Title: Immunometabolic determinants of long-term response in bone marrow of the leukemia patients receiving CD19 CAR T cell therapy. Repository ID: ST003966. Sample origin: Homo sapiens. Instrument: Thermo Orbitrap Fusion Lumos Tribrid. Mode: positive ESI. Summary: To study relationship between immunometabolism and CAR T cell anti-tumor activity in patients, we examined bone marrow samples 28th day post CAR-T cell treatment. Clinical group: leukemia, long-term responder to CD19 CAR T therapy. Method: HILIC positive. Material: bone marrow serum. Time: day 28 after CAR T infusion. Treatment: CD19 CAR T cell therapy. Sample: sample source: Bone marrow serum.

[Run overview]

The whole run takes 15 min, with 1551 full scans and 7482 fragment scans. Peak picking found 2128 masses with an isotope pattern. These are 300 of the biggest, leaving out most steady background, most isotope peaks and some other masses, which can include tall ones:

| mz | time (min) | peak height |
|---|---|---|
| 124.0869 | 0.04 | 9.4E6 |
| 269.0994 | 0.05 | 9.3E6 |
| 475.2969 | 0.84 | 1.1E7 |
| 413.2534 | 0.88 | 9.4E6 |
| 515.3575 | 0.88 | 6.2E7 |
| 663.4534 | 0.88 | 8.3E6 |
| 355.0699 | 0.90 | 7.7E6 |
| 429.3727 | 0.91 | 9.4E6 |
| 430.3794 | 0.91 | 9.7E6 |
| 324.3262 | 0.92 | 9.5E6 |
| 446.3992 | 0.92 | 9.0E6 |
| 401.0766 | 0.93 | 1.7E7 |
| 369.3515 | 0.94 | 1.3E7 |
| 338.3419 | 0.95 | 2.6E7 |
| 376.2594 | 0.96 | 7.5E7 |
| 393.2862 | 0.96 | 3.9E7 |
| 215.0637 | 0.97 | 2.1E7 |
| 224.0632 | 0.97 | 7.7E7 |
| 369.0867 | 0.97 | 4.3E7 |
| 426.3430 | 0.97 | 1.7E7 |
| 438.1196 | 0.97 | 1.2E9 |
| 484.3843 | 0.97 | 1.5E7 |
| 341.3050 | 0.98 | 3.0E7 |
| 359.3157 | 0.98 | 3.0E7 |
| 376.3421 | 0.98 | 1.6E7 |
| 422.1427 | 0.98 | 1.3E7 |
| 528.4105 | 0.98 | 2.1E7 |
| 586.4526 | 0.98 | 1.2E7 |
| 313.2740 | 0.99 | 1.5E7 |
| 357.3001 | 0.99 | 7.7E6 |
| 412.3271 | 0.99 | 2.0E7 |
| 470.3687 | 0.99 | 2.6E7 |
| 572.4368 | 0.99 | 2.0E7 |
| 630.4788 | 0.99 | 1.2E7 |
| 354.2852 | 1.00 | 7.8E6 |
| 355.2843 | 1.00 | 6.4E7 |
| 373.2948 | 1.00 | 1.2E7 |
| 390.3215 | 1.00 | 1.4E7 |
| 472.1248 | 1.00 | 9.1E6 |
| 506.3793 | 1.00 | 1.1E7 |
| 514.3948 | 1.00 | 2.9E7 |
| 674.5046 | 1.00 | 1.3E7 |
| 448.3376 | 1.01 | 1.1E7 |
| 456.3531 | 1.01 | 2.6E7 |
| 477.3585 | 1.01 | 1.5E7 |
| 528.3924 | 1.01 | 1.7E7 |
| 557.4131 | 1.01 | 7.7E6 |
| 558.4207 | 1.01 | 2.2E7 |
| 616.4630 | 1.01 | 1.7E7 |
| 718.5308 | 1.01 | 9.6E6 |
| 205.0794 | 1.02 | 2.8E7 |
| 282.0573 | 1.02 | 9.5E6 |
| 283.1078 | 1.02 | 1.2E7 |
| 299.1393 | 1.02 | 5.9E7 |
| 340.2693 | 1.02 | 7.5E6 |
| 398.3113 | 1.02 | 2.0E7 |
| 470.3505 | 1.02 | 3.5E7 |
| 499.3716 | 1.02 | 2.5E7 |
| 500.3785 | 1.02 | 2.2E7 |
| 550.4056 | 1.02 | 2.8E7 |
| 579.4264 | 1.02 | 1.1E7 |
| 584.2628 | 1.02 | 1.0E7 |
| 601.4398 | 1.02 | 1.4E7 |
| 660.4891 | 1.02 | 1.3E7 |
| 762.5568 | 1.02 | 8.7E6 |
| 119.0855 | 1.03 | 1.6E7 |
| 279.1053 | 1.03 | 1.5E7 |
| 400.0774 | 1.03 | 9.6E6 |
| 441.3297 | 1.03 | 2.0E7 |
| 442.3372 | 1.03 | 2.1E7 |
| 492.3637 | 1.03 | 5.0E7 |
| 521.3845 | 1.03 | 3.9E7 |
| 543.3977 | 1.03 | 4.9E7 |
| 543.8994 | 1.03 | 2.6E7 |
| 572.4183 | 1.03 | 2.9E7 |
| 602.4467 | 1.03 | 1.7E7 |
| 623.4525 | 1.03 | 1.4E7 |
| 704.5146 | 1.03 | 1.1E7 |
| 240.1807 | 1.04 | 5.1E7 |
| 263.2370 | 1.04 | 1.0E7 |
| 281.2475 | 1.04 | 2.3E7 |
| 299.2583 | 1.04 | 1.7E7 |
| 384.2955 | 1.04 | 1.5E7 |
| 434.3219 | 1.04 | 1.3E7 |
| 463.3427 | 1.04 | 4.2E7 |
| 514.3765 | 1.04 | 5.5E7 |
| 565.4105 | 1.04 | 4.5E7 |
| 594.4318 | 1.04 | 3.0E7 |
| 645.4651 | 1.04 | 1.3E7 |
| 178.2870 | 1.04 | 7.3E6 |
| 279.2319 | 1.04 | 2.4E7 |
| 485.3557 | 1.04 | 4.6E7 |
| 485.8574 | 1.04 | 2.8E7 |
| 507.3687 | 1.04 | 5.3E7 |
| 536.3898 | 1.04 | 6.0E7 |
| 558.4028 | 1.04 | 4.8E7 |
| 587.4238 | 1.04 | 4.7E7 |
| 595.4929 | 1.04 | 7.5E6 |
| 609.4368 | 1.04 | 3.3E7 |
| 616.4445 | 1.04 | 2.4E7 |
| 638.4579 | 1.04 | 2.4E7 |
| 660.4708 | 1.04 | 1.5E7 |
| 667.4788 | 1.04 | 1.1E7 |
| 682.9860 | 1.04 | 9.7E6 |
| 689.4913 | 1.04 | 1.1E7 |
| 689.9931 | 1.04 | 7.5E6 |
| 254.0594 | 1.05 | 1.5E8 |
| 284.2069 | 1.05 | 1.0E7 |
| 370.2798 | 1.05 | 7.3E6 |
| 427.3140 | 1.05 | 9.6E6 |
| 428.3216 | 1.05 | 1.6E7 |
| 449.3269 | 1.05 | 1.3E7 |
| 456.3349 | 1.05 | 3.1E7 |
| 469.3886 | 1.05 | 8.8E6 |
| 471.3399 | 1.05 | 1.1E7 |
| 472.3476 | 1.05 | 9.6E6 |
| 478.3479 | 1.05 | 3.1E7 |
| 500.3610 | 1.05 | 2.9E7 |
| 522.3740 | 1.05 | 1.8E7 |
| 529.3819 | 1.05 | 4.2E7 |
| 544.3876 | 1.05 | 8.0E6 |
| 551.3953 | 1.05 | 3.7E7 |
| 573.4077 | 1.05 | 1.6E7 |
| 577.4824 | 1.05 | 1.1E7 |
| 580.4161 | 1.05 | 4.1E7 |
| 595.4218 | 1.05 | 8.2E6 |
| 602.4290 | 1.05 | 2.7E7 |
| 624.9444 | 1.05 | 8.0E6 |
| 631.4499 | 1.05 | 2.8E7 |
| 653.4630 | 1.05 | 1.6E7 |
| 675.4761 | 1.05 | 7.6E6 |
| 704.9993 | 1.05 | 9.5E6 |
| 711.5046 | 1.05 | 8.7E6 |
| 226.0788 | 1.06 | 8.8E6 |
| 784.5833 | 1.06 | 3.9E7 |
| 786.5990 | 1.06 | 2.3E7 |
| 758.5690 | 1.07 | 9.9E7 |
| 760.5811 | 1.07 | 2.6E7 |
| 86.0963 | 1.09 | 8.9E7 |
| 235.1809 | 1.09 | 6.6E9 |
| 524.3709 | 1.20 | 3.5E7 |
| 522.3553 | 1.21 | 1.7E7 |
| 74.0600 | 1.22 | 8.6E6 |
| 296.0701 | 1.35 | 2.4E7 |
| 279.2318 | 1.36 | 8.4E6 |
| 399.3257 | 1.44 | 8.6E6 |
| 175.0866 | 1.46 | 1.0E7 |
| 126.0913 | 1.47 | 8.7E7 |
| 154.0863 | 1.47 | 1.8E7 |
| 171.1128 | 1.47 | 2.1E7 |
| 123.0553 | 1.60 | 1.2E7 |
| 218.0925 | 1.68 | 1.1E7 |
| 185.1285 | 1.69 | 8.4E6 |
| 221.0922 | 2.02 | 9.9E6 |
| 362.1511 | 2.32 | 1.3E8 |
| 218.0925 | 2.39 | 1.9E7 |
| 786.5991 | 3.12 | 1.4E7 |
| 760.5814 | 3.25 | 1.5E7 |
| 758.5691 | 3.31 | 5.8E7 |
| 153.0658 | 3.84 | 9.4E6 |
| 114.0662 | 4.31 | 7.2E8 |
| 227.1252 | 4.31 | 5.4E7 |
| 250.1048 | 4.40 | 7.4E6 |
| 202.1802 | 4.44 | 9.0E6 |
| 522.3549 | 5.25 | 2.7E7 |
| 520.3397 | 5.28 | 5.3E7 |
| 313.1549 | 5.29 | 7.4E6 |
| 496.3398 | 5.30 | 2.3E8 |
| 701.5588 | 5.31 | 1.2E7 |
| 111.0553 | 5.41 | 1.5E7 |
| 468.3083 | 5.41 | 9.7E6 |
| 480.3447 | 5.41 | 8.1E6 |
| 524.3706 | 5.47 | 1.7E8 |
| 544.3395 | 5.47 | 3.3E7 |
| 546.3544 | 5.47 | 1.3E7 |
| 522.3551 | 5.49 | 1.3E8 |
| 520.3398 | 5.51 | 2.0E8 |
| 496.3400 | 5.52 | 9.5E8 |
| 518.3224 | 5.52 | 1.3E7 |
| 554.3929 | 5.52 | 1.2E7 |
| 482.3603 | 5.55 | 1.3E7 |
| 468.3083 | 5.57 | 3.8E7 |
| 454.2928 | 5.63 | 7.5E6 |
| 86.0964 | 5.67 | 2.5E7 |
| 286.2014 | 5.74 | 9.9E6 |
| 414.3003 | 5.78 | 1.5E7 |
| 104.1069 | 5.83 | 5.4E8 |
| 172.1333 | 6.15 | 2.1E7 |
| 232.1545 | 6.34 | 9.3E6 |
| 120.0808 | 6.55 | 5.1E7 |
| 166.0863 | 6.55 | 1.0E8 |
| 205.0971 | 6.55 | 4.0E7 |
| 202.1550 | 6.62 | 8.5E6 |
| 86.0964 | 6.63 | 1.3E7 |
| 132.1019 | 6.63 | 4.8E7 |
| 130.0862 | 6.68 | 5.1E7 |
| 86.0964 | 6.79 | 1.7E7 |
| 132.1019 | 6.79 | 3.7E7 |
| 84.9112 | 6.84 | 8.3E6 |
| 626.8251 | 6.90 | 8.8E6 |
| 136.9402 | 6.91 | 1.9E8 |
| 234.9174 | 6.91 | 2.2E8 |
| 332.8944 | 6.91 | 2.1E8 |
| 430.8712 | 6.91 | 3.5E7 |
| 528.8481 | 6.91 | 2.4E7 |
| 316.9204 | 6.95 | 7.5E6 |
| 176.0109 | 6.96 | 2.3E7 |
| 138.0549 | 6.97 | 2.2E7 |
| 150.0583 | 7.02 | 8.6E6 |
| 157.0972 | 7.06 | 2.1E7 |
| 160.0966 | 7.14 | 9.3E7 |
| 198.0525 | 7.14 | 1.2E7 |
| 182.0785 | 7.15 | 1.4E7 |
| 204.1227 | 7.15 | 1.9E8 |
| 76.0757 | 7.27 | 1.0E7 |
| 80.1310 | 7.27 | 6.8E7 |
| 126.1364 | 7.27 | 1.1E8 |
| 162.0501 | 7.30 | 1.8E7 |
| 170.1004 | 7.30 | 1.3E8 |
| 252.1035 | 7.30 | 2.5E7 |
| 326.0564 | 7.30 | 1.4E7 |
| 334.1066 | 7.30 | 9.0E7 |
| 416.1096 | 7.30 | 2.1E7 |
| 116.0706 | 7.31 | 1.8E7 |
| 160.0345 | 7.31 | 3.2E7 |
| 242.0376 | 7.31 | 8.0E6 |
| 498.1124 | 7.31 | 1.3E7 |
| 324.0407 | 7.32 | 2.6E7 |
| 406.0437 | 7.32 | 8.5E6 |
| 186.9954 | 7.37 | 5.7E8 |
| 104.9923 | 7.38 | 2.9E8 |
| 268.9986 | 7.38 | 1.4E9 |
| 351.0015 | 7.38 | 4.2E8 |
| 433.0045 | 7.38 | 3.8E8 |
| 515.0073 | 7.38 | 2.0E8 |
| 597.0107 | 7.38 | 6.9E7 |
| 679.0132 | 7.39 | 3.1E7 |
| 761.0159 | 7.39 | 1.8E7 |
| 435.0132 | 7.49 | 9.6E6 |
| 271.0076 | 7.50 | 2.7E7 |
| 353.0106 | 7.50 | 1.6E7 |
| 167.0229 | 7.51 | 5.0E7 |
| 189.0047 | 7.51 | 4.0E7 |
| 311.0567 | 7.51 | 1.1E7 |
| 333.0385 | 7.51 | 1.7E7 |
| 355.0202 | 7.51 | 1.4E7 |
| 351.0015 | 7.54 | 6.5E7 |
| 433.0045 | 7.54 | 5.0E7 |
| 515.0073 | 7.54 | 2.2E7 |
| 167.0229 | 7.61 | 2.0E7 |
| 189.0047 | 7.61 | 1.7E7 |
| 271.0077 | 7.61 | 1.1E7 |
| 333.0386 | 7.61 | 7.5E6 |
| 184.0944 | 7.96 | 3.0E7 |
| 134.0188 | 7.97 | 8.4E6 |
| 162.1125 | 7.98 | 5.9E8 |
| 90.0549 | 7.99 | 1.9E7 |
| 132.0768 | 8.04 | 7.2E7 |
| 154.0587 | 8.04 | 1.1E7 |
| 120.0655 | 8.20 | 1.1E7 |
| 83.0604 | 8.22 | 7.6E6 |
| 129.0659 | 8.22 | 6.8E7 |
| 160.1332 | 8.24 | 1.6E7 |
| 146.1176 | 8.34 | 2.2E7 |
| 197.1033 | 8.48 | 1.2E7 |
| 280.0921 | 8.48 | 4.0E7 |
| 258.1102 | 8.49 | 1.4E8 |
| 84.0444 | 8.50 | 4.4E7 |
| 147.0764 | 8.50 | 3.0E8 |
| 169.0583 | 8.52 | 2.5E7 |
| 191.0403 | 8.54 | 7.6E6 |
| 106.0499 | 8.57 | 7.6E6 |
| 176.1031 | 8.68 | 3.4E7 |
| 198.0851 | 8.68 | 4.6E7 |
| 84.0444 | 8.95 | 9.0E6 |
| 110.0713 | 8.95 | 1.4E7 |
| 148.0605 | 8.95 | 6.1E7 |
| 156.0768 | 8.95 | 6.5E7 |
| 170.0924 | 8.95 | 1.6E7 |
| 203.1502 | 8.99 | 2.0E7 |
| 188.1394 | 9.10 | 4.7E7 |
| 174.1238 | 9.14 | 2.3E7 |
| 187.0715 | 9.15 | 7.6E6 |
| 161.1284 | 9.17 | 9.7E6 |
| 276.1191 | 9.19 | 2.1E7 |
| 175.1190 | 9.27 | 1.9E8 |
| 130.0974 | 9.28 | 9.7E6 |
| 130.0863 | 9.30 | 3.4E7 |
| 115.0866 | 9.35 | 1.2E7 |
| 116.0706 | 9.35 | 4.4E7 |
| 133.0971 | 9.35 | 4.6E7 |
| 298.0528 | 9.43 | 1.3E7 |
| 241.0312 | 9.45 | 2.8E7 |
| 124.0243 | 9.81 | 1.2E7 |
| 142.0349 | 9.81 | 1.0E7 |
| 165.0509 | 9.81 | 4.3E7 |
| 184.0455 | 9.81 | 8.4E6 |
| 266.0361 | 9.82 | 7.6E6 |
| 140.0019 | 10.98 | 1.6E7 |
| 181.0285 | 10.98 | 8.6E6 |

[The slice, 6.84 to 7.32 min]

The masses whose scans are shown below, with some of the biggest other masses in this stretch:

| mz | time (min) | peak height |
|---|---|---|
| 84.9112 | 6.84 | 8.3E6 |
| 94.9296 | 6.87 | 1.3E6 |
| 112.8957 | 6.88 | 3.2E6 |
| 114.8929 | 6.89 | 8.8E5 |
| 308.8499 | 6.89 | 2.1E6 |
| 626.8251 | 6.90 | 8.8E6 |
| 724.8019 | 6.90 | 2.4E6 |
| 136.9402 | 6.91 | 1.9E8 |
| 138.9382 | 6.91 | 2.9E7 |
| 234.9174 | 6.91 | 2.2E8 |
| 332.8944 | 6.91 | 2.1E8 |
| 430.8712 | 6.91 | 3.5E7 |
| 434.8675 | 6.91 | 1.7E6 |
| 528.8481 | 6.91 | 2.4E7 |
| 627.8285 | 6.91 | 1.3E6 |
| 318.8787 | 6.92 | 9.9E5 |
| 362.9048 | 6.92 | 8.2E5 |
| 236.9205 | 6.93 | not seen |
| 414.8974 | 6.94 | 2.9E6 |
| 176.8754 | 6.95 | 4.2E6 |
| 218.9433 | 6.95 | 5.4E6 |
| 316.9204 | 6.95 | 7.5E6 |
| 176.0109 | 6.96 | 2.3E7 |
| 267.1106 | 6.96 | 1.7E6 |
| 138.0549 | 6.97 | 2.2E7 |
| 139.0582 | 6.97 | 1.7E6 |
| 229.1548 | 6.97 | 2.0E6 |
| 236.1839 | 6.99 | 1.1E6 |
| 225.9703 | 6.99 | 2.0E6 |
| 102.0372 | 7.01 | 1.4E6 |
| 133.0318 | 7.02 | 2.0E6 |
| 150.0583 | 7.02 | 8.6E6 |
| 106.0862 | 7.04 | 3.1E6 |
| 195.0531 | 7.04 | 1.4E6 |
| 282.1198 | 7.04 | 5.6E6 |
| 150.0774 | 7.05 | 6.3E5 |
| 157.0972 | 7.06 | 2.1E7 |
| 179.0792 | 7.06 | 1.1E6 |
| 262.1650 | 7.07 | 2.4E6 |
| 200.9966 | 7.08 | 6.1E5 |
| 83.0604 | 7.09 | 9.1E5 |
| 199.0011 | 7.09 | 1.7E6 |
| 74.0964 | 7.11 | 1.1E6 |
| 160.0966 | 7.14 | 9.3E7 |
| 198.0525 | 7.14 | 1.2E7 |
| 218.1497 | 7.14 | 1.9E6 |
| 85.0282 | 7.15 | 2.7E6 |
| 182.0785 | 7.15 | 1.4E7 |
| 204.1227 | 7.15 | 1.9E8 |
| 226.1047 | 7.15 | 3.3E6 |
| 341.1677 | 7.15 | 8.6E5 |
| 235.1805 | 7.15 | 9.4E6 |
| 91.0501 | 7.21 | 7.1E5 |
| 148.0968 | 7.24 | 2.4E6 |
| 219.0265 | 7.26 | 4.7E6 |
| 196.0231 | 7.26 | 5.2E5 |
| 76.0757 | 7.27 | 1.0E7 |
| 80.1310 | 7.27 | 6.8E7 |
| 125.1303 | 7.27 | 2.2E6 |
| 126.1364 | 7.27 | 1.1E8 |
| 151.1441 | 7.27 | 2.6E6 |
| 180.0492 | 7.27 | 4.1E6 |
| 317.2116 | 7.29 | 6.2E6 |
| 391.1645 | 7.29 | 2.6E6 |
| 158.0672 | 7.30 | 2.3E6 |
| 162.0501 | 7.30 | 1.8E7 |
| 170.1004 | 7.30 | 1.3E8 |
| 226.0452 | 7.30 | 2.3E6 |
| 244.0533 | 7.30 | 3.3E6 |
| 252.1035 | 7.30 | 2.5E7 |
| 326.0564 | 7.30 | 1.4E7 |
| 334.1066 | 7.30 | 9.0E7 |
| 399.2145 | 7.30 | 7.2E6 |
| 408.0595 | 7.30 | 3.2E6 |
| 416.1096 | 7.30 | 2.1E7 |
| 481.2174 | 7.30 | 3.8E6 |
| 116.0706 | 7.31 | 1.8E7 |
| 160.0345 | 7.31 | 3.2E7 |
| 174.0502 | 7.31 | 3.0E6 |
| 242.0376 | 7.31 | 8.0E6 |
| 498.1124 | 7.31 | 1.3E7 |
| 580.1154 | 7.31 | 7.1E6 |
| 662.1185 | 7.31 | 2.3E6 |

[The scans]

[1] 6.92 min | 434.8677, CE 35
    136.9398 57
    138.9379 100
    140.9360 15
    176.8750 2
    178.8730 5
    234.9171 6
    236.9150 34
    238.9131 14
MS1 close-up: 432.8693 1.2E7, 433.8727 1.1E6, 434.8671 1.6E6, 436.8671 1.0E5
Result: Reads as inorganic or metal-containing ion.

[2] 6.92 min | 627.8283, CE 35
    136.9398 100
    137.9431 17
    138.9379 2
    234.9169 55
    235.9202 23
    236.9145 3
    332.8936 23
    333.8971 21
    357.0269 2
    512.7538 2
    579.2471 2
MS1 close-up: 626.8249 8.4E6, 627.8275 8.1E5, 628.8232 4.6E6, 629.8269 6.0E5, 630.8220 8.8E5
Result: Reads as inorganic or metal-containing ion.

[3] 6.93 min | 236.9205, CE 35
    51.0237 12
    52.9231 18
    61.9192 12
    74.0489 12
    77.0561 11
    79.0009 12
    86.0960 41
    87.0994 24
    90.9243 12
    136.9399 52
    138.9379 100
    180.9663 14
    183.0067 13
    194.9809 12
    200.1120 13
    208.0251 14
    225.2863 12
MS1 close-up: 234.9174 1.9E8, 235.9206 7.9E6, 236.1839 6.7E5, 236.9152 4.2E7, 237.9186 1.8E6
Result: Reads as inorganic or metal-containing ion.

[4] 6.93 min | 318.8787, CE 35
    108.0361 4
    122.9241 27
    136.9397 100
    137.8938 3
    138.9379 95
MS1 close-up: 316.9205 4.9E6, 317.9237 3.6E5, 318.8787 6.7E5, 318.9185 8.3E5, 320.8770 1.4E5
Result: Reads as inorganic or metal-containing ion. The spectrum may be mixed.

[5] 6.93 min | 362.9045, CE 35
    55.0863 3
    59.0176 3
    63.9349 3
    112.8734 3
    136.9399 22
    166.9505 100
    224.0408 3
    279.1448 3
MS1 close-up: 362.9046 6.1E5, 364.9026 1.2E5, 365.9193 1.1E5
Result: Reads as inorganic or metal-containing ion.

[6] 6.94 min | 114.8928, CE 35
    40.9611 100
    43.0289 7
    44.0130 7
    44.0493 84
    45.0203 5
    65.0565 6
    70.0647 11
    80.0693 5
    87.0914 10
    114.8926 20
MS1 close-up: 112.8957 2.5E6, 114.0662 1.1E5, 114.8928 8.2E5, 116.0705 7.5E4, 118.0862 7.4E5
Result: Unknown.

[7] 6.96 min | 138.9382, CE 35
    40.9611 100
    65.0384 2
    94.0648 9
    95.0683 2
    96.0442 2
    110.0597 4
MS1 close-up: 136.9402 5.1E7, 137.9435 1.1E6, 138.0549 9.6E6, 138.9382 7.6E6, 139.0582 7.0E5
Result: Mass differences fit H3PO4 to 40.9611.

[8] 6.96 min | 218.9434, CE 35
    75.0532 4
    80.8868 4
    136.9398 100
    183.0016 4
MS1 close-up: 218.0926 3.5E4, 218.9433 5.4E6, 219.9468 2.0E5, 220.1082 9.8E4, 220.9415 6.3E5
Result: Reads as inorganic or metal-containing ion.

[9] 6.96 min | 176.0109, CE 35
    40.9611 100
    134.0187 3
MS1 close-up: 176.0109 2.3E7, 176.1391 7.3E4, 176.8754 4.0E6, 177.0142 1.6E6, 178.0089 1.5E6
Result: Ion formula C7H7KNO2+; adduct and structure open. This ion alone may not settle the call. Some main peaks are unassigned, so the spectrum may be mixed.

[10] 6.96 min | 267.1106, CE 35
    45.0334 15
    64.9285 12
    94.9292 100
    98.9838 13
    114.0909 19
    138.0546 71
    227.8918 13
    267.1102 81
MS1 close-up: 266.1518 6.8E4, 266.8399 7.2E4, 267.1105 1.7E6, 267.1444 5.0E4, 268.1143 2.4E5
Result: Ion formula C11H20KN2O3+; adduct and structure open. This ion alone may not settle the call.

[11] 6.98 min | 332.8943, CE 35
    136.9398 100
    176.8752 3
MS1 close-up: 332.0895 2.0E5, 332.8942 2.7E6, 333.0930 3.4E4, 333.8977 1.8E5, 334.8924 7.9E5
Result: Reads as inorganic or metal-containing ion.

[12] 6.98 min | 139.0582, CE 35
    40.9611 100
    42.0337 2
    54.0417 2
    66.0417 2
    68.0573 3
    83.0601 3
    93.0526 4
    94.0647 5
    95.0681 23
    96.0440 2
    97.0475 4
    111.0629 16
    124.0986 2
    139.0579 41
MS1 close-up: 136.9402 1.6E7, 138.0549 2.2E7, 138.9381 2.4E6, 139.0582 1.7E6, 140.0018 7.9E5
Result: Ion formula C7H8NO2+; adduct and structure open. The selected precursor is its M+1 isotope peak. The spectrum may be mixed.

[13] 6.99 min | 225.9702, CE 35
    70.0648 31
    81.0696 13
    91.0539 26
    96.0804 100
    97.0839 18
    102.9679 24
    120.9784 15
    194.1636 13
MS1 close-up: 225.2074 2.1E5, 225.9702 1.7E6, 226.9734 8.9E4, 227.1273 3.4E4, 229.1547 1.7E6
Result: Not annotated.

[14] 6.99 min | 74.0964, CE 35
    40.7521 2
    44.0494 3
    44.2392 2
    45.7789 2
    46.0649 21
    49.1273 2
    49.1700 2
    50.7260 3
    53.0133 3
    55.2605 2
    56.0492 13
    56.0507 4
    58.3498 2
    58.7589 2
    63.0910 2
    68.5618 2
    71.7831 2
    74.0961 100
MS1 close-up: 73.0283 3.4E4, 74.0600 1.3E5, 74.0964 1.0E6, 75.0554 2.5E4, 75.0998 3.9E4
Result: Ion formula C4H12N+; adduct and structure open.

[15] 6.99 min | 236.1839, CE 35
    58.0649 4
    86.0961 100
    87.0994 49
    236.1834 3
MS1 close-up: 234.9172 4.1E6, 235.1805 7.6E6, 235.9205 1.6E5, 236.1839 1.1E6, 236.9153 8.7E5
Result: C14H23N2O+; most likely C14H22N2O as [M+H]+. No structure assigned. The selected precursor is its M+1 isotope peak. The spectrum may be mixed.

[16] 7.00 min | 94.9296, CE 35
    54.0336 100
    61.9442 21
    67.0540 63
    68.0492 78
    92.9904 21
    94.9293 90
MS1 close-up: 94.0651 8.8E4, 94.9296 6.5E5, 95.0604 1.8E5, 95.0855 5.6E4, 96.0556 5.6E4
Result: No confident match or formula.

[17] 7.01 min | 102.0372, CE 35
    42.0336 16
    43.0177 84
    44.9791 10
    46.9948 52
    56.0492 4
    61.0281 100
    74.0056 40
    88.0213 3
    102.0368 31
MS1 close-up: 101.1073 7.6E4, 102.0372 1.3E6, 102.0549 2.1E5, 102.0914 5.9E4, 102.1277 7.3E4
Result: Mass differences fit C2H4 to 74.0056. Small ions: 42.0336 C2H4N+.

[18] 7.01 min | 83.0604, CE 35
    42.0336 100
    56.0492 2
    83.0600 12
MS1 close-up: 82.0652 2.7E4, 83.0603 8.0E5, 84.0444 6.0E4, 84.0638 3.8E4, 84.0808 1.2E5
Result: Ion formula C4H7N2+; adduct and structure open.
Peak formulas, by exact mass: 83.0600 precursor | 42.0336 C2H4N+ loss of C2H3N

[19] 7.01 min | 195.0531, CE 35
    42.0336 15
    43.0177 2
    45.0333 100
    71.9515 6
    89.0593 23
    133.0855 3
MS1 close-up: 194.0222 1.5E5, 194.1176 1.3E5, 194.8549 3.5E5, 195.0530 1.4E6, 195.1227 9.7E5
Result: C7H12KN2O2+; most likely C7H12N2O2 as [M+K]+. No structure assigned. Class: Carboxylic acids and derivatives. This ion alone may not settle the call.
Peak formulas, by exact mass: 45.0333 C2H5O+ | 42.0336 C2H4N+

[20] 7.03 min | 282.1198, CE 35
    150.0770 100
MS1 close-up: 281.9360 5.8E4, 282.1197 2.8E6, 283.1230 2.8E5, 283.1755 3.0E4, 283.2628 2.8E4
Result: Ion formula C11H16N5O4+; adduct and structure open. Class: Purine nucleosides. A better scan would help confirm this.
Peak formulas, by exact mass: 150.0770 C6H8N5+

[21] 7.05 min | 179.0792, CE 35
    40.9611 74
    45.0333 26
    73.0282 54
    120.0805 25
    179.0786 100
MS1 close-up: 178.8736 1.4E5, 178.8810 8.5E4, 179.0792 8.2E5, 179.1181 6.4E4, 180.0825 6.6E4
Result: Elutes with scan 19, and the two masses fit one molecule, C7H12N2O2, as [M+K]+ there and [M+Na]+ here. The ion is then C7H12N2NaO2+.

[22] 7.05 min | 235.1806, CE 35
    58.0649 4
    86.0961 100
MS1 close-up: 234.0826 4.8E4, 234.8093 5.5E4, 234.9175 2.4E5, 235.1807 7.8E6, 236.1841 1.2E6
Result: C14H23N2O+; most likely C14H22N2O as [M+H]+. No structure assigned.
Peak formulas, by exact mass: 86.0961 C5H12N+

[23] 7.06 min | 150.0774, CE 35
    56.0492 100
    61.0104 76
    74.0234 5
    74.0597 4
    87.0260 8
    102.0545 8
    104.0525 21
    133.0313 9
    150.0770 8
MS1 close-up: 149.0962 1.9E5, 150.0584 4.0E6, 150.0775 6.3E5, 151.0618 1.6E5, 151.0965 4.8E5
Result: Elutes with scan 20, which has this ion among its fragments, so it may be a piece formed before the scan. Without that clue: Ion formula C6H8N5+; adduct and structure open. May be an in-source fragment.
Peak formulas, by exact mass: 150.0770 precursor | 56.0492 C3H6N+ loss of C3H2N4

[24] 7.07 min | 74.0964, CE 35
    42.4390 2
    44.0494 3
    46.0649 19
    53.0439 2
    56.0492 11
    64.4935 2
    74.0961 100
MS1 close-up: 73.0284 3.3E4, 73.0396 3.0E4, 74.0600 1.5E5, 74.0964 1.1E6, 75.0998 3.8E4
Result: Ion formula C4H12N+; adduct and structure open. Class: Organonitrogen compounds.
Peak formulas, by exact mass: 74.0961 precursor | 46.0649 C2H8N+ loss of C2H4 | 44.0494 C2H6N+ loss of C2H6

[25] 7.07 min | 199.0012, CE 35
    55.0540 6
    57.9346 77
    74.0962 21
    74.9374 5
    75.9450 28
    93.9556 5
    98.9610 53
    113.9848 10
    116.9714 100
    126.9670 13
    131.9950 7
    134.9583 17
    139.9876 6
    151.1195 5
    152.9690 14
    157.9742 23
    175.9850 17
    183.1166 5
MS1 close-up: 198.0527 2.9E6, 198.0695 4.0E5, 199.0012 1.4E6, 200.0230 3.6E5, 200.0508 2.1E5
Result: Reads as inorganic or metal-containing ion.

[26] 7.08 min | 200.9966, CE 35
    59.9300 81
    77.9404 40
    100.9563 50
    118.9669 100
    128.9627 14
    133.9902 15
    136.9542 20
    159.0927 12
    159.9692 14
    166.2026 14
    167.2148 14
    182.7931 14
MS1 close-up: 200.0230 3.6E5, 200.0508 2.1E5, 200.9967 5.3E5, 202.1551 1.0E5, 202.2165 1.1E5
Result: Reads as inorganic or metal-containing ion.

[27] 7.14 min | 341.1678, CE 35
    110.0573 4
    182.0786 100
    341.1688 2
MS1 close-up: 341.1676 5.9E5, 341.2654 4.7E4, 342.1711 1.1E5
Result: Tentative composition C14H26N2NaO6+. This ion alone may not settle the call.
Peak formulas, by exact mass: 341.1688 precursor | 182.0786 C7H13NNaO3+ | 110.0573 C4H9NNaO+

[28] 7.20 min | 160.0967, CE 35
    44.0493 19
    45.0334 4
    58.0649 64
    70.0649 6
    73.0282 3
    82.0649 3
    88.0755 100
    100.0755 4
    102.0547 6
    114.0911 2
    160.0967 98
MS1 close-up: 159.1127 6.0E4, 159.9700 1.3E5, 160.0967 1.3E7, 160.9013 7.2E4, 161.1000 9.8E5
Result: Tentative: Betonicine (C7H13NO3, [M+H]+), OC1CC(C(=O)[O-])[N+](C)(C)C1, or a close isomer.
Peak formulas, by exact mass: 160.0967 precursor | 88.0755 C4H10NO+ loss of C3H4O2 | 58.0649 C3H8N+ | 45.0334 C2H5O+

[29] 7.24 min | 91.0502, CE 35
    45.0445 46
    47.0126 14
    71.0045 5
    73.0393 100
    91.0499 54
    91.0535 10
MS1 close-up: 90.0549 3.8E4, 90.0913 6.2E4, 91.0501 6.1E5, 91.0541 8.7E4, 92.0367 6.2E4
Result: C2H7N2O2+; most likely C2H6N2O2 as [M+H]+. No structure assigned.
Ranked candidates for C2H6N2O2 [M+H]+: 0.10 2-hydrazinylacetic acid, NNCC(=O)O | 0.04 2,2-dihydroxyethanimidamide, N=C(N)C(O)O | 0.86 none of these
Peak formulas, by exact mass: 91.0499 precursor | 73.0393 C2H5N2O+ loss of H2O | 47.0126 CH3O2+ loss of CH4N2

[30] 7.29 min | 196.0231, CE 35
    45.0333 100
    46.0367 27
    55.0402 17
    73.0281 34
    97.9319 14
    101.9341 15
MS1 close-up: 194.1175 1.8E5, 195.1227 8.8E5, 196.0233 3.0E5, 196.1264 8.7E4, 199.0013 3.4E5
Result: C4H7KN5O2+; most likely C4H7N5O2 as [M+K]+. No structure assigned. This ion alone may not settle the call.

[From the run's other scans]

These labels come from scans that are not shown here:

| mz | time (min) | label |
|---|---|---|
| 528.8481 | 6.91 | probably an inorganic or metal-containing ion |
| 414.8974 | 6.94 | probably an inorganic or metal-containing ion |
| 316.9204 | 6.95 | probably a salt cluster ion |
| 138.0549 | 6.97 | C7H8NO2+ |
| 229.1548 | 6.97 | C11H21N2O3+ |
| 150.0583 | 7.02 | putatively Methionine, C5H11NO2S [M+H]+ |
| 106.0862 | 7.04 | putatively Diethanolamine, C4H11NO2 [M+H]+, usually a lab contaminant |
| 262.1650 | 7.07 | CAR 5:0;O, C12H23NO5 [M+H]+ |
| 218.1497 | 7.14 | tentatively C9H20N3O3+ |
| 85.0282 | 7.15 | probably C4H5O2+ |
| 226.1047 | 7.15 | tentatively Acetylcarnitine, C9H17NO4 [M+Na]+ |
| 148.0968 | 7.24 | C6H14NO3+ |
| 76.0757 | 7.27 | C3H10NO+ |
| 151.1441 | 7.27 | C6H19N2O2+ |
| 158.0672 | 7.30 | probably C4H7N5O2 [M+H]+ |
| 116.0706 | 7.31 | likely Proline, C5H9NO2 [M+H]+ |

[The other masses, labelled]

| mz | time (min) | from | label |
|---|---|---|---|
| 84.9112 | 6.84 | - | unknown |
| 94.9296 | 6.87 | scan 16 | unknown |
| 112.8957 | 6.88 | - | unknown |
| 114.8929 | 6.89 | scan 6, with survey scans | probably an isotope peak of 112.8957 |
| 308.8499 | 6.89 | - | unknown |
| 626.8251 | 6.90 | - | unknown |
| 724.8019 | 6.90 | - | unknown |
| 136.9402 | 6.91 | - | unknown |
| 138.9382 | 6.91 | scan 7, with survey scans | probably an isotope peak of 136.9402 |
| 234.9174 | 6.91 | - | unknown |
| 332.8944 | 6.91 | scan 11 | probably an inorganic or metal-containing ion |
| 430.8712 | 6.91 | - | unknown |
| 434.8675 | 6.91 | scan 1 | probably an inorganic or metal-containing ion |
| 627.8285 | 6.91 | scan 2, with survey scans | probably an isotope peak of 626.8251 |
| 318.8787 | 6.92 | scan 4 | probably an inorganic or metal-containing ion |
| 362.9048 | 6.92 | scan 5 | probably an inorganic or metal-containing ion |
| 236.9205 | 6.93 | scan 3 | probably an inorganic or metal-containing ion (not in the survey scan, so doubtful) |
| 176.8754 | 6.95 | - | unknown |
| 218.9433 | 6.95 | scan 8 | probably an inorganic or metal-containing ion |
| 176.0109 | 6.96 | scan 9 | probably C7H7KNO2+ (the spectrum may be mixed) |
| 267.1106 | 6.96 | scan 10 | probably C11H20KN2O3+ |
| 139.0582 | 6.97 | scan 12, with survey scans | probably an isotope peak of 138.0549 |
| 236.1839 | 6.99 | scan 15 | perhaps an isotope peak of C14H23N2O+ |
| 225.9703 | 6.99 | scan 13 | unknown |
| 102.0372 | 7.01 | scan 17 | unknown |
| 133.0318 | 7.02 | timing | probably [M+H-NH3]+ of the molecule that gives 150.0583 (putatively Methionine) |
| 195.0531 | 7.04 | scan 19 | probably C7H12N2O2 [M+K]+ |
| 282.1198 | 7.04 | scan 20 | probably C11H16N5O4+ |
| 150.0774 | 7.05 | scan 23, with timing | C6H8N5+, probably an in-source fragment of the molecule that gives 282.1198 (C11H16N5O4+) |
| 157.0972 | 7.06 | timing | probably [M+H]+ of the molecule that gives 195.0531 (C7H12N2O2) |
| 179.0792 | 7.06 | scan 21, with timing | probably [M+Na]+ of the molecule that gives 195.0531 (C7H12N2O2) |
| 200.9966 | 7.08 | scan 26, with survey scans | probably an isotope peak of 199.0011 |
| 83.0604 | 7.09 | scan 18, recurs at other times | C4H7N2+ (perhaps background, or a peak's tail) |
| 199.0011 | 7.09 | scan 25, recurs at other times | probably an inorganic or metal-containing ion (perhaps background, or a peak's tail) |
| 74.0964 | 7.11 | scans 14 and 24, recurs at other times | probably C4H12N+ (perhaps background, or a peak's tail) |
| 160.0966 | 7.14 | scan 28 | tentatively Betonicine or an isomer, C7H13NO3 [M+H]+ |
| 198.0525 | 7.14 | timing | probably [M+K]+ of the molecule that gives 160.0966 (tentatively Betonicine or an isomer) |
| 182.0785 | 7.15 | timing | probably [M+Na]+ of the molecule that gives 160.0966 (tentatively Betonicine or an isomer) |
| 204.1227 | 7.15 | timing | probably [M+H]+ of the molecule that gives 226.1047 (tentatively Acetylcarnitine) |
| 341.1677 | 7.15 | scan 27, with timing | probably [2M+Na]+ of the molecule that gives 160.0966 (tentatively Betonicine or an isomer) |
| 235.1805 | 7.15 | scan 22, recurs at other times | probably C14H22N2O [M+H]+ (perhaps background, or a peak's tail) |
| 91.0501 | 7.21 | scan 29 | probably C2H6N2O2 [M+H]+ |
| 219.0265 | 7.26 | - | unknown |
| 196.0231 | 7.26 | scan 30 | probably C4H7N5O2 [M+K]+ |
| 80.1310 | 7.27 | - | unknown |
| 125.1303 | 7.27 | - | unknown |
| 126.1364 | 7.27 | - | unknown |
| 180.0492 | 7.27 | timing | probably [M+Na]+ of the molecule that gives 196.0231 (C4H7N5O2) |
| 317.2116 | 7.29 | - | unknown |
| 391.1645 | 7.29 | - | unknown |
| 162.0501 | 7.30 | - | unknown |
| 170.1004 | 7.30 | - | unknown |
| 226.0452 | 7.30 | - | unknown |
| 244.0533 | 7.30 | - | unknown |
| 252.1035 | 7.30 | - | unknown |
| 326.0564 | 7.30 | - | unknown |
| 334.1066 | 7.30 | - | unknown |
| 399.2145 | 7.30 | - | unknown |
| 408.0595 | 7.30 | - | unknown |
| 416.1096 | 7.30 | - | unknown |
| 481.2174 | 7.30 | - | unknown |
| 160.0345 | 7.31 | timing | probably [M+2Na-H]+ of the molecule that gives 116.0706 (likely Proline) |
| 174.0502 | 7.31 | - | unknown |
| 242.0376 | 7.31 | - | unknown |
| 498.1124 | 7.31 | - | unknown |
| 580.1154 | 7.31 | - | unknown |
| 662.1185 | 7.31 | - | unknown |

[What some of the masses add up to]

- At 7.02 min, 2 masses probably come from one molecule, putatively Methionine (C5H11NO2S): 150.0583 [M+H]+ and 133.0318 [M+H-NH3]+.
- At 7.04 min, 3 masses probably come from one molecule, C7H12N2O2: 195.0531 [M+K]+, 157.0972 [M+H]+ and 179.0792 [M+Na]+.
- At 7.14 min, 4 masses probably come from one molecule, tentatively Betonicine or an isomer (C7H13NO3): 160.0966 [M+H]+, 182.0785 [M+Na]+, 198.0525 [M+K]+ and 341.1677 [2M+Na]+.
- At 7.15 min, 2 masses probably come from one molecule, tentatively Acetylcarnitine (C9H17NO4): 226.1047 [M+Na]+ and 204.1227 [M+H]+.
- At 7.26 min, 2 masses probably come from one molecule, C4H7N5O2: 196.0231 [M+K]+ and 180.0492 [M+Na]+.
- At 7.31 min, 2 masses probably come from one molecule, likely Proline (C5H9NO2): 116.0706 [M+H]+ and 160.0345 [M+2Na-H]+.